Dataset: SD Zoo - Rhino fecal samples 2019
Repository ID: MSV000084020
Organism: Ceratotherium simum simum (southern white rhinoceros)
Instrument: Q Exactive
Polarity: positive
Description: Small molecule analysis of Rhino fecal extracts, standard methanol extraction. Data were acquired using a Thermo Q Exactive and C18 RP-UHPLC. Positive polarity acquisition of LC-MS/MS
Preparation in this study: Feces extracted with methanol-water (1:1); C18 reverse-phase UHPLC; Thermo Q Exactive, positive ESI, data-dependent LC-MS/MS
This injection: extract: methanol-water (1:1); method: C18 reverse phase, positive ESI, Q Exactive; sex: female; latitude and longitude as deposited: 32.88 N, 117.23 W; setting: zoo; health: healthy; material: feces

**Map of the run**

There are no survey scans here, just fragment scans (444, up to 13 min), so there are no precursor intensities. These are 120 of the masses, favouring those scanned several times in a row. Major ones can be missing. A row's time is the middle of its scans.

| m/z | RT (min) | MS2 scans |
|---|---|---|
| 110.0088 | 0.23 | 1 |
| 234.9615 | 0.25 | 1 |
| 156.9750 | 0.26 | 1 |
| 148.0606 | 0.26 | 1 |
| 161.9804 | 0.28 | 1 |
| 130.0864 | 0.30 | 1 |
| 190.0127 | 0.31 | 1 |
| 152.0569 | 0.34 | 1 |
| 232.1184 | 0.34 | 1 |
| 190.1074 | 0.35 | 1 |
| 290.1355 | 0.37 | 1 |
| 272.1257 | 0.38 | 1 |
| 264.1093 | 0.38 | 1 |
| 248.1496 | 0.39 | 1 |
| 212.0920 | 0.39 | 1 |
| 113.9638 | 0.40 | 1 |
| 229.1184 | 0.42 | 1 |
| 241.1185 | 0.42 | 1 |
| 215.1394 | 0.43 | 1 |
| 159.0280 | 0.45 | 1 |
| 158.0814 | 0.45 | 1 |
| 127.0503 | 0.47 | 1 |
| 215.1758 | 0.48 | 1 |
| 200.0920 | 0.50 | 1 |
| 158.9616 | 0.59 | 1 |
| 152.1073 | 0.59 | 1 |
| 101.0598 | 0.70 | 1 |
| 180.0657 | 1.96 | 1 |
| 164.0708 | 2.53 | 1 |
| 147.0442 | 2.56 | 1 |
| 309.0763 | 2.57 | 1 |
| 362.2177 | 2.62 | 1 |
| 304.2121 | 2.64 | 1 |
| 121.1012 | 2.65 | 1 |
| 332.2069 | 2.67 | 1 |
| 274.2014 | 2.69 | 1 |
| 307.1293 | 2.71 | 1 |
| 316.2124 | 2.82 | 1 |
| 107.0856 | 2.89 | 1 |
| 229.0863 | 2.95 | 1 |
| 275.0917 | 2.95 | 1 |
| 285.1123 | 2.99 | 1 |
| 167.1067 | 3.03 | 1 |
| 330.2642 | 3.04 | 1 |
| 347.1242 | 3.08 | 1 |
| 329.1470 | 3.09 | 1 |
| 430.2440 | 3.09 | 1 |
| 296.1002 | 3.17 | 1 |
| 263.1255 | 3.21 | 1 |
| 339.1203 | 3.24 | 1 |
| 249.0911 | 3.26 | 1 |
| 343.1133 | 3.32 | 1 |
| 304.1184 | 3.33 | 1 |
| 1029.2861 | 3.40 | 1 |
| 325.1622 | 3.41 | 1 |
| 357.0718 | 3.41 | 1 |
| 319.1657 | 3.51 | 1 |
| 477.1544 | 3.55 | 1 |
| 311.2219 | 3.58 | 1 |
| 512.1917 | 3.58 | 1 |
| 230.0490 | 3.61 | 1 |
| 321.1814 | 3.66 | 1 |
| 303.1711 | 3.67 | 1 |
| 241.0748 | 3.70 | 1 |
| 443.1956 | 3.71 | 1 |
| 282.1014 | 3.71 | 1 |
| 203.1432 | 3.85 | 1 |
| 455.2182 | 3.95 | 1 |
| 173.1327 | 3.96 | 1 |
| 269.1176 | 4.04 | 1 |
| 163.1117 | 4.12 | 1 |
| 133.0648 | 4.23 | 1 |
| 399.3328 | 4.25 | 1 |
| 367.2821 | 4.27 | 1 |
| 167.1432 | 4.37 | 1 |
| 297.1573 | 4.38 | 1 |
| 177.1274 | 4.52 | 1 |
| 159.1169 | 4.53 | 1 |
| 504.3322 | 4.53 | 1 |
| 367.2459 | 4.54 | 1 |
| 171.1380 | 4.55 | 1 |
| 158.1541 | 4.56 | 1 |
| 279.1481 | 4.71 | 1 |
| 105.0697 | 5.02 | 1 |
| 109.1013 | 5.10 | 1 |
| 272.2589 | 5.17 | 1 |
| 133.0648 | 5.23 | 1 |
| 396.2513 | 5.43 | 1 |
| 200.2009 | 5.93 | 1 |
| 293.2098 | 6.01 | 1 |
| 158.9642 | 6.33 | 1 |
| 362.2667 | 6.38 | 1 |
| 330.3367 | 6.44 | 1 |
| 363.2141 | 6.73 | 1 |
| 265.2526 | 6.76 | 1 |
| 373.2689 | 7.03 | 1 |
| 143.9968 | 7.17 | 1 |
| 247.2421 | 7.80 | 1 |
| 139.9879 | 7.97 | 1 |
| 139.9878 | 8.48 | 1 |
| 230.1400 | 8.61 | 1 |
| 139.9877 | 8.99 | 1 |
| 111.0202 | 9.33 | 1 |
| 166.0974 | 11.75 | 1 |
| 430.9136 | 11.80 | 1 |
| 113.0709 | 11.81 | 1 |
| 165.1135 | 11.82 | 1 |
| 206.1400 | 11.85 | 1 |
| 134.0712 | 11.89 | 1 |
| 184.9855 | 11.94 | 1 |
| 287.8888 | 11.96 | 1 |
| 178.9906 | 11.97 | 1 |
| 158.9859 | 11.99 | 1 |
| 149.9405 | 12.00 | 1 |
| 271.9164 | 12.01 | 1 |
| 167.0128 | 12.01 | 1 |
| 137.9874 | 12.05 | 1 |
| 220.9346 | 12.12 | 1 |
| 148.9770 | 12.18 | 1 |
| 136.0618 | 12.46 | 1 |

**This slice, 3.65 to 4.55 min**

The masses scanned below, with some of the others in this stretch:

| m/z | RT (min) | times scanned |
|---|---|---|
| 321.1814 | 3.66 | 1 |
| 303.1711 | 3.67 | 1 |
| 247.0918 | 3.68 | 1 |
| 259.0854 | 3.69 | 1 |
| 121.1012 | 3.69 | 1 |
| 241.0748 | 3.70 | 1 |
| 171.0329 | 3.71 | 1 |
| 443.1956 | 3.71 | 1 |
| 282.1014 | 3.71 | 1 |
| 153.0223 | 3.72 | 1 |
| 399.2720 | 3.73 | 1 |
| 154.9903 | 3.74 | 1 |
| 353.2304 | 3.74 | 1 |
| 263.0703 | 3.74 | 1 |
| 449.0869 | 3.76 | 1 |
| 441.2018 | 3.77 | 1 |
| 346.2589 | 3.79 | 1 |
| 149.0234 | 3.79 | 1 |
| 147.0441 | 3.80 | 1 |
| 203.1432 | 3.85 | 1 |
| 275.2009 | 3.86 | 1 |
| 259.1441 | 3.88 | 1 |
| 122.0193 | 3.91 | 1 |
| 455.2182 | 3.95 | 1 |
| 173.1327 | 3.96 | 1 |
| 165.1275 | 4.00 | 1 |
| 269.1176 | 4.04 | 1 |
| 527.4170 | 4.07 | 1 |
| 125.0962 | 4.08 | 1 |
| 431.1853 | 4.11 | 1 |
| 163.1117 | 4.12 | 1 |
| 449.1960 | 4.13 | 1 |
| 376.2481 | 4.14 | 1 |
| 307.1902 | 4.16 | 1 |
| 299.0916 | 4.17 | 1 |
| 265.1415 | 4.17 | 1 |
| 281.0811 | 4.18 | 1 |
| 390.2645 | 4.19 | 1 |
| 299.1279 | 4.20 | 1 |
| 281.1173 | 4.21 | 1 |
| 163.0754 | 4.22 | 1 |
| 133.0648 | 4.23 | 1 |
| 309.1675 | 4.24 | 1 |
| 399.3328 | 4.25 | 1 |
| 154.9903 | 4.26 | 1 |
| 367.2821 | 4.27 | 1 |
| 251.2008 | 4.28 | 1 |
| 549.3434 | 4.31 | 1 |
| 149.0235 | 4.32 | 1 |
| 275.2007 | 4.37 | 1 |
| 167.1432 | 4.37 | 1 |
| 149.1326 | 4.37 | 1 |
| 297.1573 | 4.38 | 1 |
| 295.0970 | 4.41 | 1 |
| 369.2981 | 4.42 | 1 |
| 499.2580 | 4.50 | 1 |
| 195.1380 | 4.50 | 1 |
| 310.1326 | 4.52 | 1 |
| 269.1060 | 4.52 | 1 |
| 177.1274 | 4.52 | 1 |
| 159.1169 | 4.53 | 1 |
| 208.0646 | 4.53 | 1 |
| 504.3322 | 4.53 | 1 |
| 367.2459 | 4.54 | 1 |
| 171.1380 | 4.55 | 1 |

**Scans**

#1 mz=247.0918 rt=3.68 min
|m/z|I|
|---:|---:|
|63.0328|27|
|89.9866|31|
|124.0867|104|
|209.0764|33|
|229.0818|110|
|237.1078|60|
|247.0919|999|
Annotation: Likely siloxane background ion. This scan alone may not settle the call.

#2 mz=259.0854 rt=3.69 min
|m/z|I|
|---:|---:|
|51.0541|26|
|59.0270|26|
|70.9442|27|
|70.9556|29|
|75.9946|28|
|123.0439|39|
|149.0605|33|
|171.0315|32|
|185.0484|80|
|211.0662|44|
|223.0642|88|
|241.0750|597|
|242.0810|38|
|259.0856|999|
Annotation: Likely metal adduct ion.

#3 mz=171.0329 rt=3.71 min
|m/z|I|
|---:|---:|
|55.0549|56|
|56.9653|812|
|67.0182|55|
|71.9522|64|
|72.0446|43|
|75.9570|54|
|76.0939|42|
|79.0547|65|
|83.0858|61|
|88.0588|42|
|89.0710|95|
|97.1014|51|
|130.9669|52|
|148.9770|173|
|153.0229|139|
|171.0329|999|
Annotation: Precursor loses H2O to 153.0229. Fragments with one fitting formula: 79.0547 C6H7+, 67.0182 C4H3O+. No confident formula. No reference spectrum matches.

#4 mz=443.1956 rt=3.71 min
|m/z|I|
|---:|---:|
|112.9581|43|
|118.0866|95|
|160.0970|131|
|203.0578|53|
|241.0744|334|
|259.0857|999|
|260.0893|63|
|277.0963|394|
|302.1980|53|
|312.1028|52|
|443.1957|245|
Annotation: Fragments with one fitting formula: 160.0970 C7H14NO3+, 118.0866 C5H12NO2+. No confident formula. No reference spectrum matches.

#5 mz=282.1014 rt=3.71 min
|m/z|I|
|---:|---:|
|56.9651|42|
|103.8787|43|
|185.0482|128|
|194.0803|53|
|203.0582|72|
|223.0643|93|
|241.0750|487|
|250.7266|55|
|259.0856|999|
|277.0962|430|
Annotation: Likely metal adduct ion.

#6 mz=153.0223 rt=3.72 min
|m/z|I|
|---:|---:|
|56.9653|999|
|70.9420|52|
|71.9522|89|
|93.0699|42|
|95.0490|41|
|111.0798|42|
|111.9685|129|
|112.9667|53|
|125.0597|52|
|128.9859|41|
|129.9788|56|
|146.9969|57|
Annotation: Likely inorganic or metal-containing ion.

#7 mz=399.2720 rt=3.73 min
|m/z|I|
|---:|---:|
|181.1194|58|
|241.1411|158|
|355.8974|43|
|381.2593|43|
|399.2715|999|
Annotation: Likely formula C20H40O6 ([M+Na]+, ion C20H40NaO6+). This scan alone may not settle the call.
Peak assignments: 399.2715 = precursor | 241.1411 = C11H22NaO4+ | 181.1194 = C9H18NaO2+

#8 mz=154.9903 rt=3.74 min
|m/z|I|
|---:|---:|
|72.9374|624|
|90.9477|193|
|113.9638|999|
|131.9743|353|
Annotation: Likely inorganic or metal-containing ion.

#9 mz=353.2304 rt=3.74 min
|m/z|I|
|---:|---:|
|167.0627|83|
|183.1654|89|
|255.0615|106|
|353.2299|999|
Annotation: Ion formula probably C18H34NaO5+. This scan alone may not settle the call.

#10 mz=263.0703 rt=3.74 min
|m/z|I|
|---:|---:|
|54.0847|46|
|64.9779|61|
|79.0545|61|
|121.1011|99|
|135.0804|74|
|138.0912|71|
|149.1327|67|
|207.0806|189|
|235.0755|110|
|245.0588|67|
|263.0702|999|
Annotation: Ion formula probably C17H11O3+.

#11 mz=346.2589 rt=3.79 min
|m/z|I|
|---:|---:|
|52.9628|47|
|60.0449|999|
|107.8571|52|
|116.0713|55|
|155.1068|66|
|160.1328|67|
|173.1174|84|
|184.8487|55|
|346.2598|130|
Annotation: Ion formula probably C18H36NO5+. This scan alone may not settle the call.
Peak assignments: 346.2598 = precursor | 173.1174 = C9H17O3+ | 160.1328 = C8H18NO2+ | 155.1068 = C9H15O2+ | 116.0713 = C5H10NO2+ | 60.0449 = C2H6NO+

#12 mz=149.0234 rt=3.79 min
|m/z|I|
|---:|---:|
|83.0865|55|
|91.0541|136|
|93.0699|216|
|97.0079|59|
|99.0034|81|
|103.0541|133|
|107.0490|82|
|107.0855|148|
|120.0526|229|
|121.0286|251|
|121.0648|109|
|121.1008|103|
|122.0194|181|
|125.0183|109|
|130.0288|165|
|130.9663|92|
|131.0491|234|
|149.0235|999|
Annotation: Ion formula probably C8H5O3+. May be an in-source fragment.

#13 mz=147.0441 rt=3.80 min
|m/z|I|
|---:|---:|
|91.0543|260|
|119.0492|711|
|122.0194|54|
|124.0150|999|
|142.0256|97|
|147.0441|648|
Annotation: The ion is C9H7O2+.

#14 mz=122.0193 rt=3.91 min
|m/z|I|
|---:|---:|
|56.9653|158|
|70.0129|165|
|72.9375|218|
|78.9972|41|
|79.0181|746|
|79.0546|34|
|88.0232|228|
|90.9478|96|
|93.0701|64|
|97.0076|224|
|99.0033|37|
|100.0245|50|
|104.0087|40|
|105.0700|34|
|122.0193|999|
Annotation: No confident formula. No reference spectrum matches.

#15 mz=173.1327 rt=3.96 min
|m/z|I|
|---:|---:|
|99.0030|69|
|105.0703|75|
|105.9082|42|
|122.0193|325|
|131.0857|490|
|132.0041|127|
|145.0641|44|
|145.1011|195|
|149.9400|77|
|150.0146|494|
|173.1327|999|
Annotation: The ion is C13H17+.

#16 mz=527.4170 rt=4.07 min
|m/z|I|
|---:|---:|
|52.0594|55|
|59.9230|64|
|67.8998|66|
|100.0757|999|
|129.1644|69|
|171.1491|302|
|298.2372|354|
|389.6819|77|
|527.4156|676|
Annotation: Ion formula probably C28H55N4O5+. Another ion of the same compound would help confirm this.
Peak assignments: 527.4156 = precursor | 298.2372 = C17H32NO3+ | 171.1491 = C9H19N2O+ | 129.1644 = C9H21+ | 100.0757 = C5H10NO+

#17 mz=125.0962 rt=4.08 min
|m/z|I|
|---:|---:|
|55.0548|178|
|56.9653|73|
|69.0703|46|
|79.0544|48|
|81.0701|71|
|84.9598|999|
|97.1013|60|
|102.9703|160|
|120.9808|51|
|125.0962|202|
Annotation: Likely formula C8H12O ([M+H]+, ion C8H13O+). Much of the strong signal is not assigned to this ion.

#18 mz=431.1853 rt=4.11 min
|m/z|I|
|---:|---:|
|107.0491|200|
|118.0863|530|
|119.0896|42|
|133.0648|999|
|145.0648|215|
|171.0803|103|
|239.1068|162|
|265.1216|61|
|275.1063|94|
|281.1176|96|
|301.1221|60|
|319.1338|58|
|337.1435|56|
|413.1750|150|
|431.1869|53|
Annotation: The ion is C27H27O5+. This scan alone may not settle the call.
Peak assignments: 431.1869 = precursor | 413.1750 = C27H25O4+ (loss of H2O) | 337.1435 = C21H21O4+ (loss of C6H6O) | 319.1338 = C21H19O3+ | 301.1221 = C21H17O2+ | 281.1176 = C18H17O3+ | 275.1063 = C19H15O2+ | 265.1216 = C18H17O2+ | 239.1068 = C16H15O2+ | 171.0803 = C12H11O+ | 145.0648 = C10H9O+ | 133.0648 = C9H9O+ | 107.0491 = C7H7O+

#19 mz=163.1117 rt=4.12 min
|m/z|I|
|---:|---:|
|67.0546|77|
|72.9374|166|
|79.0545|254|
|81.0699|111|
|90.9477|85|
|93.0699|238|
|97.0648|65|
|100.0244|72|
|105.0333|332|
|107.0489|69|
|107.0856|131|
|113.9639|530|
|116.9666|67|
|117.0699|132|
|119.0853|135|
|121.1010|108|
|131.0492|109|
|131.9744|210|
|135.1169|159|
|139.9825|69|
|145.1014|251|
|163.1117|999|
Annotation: The ion is C11H15O+.
Peak assignments: 163.1117 = precursor | 145.1014 = C11H13+ (loss of H2O) | 135.1169 = C10H15+ (loss of CO) | 121.1010 = C9H13+ (loss of C2H2O) | 119.0853 = C9H11+ (loss of C2H4O) | 117.0699 = C9H9+ (loss of C2H6O) | 107.0856 = C8H11+ (loss of C3H4O) | 107.0489 = C7H7O+ (loss of C4H8) | 105.0333 = C7H5O+ (loss of C4H10) | 97.0648 = C6H9O+ (loss of C5H6) | 93.0699 = C7H9+ (loss of C4H6O) | 81.0699 = C6H9+ (loss of C5H6O) | 79.0545 = C6H7+ (loss of C5H8O) | 67.0546 = C5H7+ (loss of C6H8O)

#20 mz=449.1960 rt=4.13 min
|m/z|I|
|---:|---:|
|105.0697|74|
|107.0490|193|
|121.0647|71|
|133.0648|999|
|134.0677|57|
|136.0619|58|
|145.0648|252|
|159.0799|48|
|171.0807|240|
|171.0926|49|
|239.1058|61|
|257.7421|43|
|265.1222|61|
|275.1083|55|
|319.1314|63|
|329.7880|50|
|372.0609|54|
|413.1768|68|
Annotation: Likely formula C27H28O6 ([M+H]+, ion C27H29O6+).
Peak assignments: 265.1222 = C18H17O2+ | 171.0807 = C12H11O+ | 159.0799 = C11H11O+ | 145.0648 = C10H9O+ | 133.0648 = C9H9O+ | 121.0647 = C8H9O+ | 107.0490 = C7H7O+ | 105.0697 = C8H9+

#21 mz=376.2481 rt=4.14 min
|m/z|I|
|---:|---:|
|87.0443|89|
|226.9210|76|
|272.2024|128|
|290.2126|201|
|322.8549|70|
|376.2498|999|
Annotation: Likely formula C22H33NO4 ([M+H]+, ion C22H34NO4+).
Candidates, with the chance of each: 7% O=C(O)CCCN1CCc2cccc(OCCCC3CCOCC3)c2CC1 as [M+H]+ | 4% CCCCCCOc1ccc2c(c1)C1(CCN(CCCC(=O)O)CC1)CO2 as [M+H]+ | 3% Canrenoic acid, CC12CCC(=O)C=C1C=CC1C2CCC2(C)C1CCC2(O)CCC(=O)O as [M+NH4]+ | 86% none of these
Peak assignments: 376.2498 = precursor | 290.2126 = C18H28NO2+ (loss of C4H6O2) | 87.0443 = C4H7O2+

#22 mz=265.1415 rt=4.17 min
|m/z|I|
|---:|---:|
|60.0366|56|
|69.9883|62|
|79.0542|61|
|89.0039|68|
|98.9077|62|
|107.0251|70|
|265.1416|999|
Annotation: Ion formula probably C13H22NaO4+. This scan alone may not settle the call.

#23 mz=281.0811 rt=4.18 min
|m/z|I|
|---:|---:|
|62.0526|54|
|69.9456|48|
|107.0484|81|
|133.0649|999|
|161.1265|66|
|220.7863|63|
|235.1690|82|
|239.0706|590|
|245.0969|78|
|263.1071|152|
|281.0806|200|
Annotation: Ion formula probably C17H13O4+. This scan alone may not settle the call.
Peak assignments: 281.0806 = precursor | 239.0706 = C15H11O3+ (loss of C2H2O) | 133.0649 = C9H9O+ | 107.0484 = C7H7O+

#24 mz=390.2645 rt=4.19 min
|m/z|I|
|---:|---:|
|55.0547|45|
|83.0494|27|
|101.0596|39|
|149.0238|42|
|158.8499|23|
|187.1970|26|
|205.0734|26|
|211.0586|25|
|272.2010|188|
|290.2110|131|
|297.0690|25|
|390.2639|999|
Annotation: The ion is C23H36NO4+. This scan alone may not settle the call.
Peak assignments: 390.2639 = precursor | 290.2110 = C18H28NO2+ | 272.2010 = C18H26NO+ | 205.0734 = C11H11NO3+• | 149.0238 = C8H5O3+ | 101.0596 = C5H9O2+ | 83.0494 = C5H7O+ | 55.0547 = C4H7+

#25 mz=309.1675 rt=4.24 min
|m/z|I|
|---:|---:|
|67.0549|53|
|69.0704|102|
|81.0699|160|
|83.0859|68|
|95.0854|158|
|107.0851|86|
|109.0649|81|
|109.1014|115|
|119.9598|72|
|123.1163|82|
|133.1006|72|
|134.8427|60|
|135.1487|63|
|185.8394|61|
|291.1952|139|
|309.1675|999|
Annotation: Ion formula probably C15H26NaO5+. This scan alone may not settle the call.
Peak assignments: 309.1675 = precursor | 133.1006 = C10H13+ | 123.1163 = C9H15+ | 109.1014 = C8H13+ | 109.0649 = C7H9O+ | 107.0851 = C8H11+ | 95.0854 = C7H11+ | 83.0859 = C6H11+ | 81.0699 = C6H9+ | 69.0704 = C5H9+ | 67.0549 = C5H7+

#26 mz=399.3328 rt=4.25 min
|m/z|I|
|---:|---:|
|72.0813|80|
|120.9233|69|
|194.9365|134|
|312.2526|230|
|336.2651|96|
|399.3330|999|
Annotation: Likely formula C21H42N4O3 ([M+H]+, ion C21H43N4O3+). This scan alone may not settle the call.
Peak assignments: 399.3330 = precursor | 336.2651 = C19H34N3O2+ | 72.0813 = C4H10N+

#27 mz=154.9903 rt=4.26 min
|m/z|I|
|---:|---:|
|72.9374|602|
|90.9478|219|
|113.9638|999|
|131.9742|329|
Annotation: Likely inorganic or metal-containing ion.

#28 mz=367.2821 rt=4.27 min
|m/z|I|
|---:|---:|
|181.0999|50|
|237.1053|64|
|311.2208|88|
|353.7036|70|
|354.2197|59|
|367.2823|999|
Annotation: Ion formula probably C20H40NaO4+.

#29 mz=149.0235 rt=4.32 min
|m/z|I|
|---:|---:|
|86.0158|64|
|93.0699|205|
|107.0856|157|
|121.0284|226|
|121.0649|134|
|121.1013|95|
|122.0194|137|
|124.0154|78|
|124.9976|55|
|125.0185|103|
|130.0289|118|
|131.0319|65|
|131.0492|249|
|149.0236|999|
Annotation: Ion formula probably C8H5O3+. This scan alone may not settle the call.

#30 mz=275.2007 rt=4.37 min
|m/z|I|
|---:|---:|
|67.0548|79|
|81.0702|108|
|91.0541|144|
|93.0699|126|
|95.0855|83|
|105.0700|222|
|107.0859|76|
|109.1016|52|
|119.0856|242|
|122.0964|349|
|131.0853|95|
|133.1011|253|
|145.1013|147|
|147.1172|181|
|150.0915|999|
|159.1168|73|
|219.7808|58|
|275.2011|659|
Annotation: The ion is C18H27O2+.
Peak assignments: 275.2011 = precursor | 159.1168 = C12H15+ | 147.1172 = C11H15+ | 145.1013 = C11H13+ | 133.1011 = C10H13+ | 131.0853 = C10H11+ | 119.0856 = C9H11+ | 109.1016 = C8H13+ | 107.0859 = C8H11+ | 105.0700 = C8H9+ | 95.0855 = C7H11+ | 93.0699 = C7H9+ | 91.0541 = C7H7+ | 81.0702 = C6H9+ | 67.0548 = C5H7+

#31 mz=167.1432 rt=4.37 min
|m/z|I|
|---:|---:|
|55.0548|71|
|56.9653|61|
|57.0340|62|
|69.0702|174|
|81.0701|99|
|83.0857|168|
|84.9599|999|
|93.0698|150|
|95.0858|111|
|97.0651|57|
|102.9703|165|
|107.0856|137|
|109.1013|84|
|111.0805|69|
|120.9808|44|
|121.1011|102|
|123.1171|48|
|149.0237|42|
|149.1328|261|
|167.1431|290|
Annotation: The ion is C11H19O+.

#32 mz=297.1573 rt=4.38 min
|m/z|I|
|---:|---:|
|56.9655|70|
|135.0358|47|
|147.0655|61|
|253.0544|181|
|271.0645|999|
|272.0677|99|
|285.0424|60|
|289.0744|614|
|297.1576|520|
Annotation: Probably not a sample metabolite as such: magnesium adduct ion, MgC9H27N3O4S+.

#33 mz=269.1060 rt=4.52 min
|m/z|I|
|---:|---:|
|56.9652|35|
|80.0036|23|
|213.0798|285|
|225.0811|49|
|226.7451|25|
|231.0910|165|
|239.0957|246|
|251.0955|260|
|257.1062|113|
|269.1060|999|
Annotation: Likely metal adduct ion.

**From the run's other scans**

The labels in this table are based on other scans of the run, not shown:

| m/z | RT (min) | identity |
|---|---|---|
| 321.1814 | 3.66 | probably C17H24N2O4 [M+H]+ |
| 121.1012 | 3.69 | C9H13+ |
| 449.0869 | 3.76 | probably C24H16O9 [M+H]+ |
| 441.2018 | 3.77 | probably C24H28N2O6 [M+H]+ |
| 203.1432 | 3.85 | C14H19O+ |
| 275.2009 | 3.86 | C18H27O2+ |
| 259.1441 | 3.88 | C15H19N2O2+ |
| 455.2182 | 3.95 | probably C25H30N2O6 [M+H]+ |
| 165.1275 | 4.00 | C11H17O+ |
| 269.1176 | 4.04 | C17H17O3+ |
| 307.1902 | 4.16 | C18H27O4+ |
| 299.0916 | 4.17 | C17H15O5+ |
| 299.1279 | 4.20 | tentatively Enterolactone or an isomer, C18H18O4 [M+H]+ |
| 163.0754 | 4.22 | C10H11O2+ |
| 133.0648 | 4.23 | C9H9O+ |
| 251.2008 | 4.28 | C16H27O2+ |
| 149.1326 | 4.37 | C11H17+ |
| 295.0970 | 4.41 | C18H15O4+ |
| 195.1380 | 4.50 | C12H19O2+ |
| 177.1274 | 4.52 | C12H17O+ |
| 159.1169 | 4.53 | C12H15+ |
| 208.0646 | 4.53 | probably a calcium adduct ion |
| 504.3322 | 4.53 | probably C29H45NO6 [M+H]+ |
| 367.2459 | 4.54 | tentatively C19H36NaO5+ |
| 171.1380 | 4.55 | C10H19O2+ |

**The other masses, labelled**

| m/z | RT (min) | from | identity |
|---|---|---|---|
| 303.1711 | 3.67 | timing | probably [M+H-H2O]+ of the molecule that gives 321.1814 (C17H24N2O4) |
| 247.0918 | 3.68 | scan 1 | probably a siloxane background ion |
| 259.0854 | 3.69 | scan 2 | probably a metal adduct ion |
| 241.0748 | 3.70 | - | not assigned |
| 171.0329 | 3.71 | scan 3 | not assigned |
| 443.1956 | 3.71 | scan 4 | not assigned |
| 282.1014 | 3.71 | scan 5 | probably a metal adduct ion |
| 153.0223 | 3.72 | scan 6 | probably an inorganic or metal-containing ion |
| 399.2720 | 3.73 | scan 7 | probably C20H40O6 [M+Na]+ |
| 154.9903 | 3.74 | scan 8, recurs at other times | probably an inorganic or metal-containing ion (perhaps background, or a peak's tail) |
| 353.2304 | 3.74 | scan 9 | tentatively C18H34NaO5+ |
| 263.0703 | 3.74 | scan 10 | tentatively C17H11O3+ |
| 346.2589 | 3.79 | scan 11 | tentatively C18H36NO5+ |
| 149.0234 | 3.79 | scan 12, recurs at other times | tentatively C8H5O3+ (perhaps background, or a peak's tail) |
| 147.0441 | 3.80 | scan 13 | probably C9H7O2+ |
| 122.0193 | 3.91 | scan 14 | not assigned |
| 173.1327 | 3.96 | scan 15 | probably C13H17+ |
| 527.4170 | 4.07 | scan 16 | tentatively C28H55N4O5+ |
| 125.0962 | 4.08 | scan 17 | probably C8H12O [M+H]+ (the spectrum may be mixed) |
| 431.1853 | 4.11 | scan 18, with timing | probably [M+H-H2O]+ of the molecule that gives 449.1960 (C27H28O6) |
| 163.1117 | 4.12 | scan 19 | C11H15O+ |
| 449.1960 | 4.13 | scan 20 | probably C27H28O6 [M+H]+ |
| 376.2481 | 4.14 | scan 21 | probably C22H33NO4 [M+H]+ |
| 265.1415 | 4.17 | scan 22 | tentatively C13H22NaO4+ |
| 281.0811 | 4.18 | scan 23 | tentatively C17H13O4+ |
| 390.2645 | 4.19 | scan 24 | probably C23H36NO4+ |
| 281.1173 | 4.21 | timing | probably [M+H-H2O]+ of the molecule that gives 299.1279 (tentatively Enterolactone or an isomer) |
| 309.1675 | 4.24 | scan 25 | tentatively C15H26NaO5+ |
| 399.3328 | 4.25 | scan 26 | probably C21H42N4O3 [M+H]+ |
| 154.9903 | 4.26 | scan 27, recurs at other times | probably an inorganic or metal-containing ion (perhaps background, or a peak's tail) |
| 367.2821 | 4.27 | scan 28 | tentatively C20H40NaO4+ |
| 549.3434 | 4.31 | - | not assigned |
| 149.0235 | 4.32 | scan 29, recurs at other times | tentatively C8H5O3+ (perhaps background, or a peak's tail) |
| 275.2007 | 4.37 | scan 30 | C18H27O2+ |
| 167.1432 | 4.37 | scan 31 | probably C11H19O+ |
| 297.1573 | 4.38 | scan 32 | probably a magnesium adduct ion |
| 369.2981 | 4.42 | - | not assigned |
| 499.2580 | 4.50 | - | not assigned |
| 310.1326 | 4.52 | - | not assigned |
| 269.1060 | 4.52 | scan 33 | probably a metal adduct ion |

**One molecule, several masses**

- At 3.66 min, 2 masses probably come from one molecule, C17H24N2O4: 321.1814 [M+H]+ and 303.1711 [M+H-H2O]+.
- At 4.13 min, 2 masses probably come from one molecule, C27H28O6: 449.1960 [M+H]+ and 431.1853 [M+H-H2O]+.
- At 4.20 min, 2 masses probably come from one molecule, tentatively Enterolactone or an isomer (C18H18O4): 299.1279 [M+H]+ and 281.1173 [M+H-H2O]+.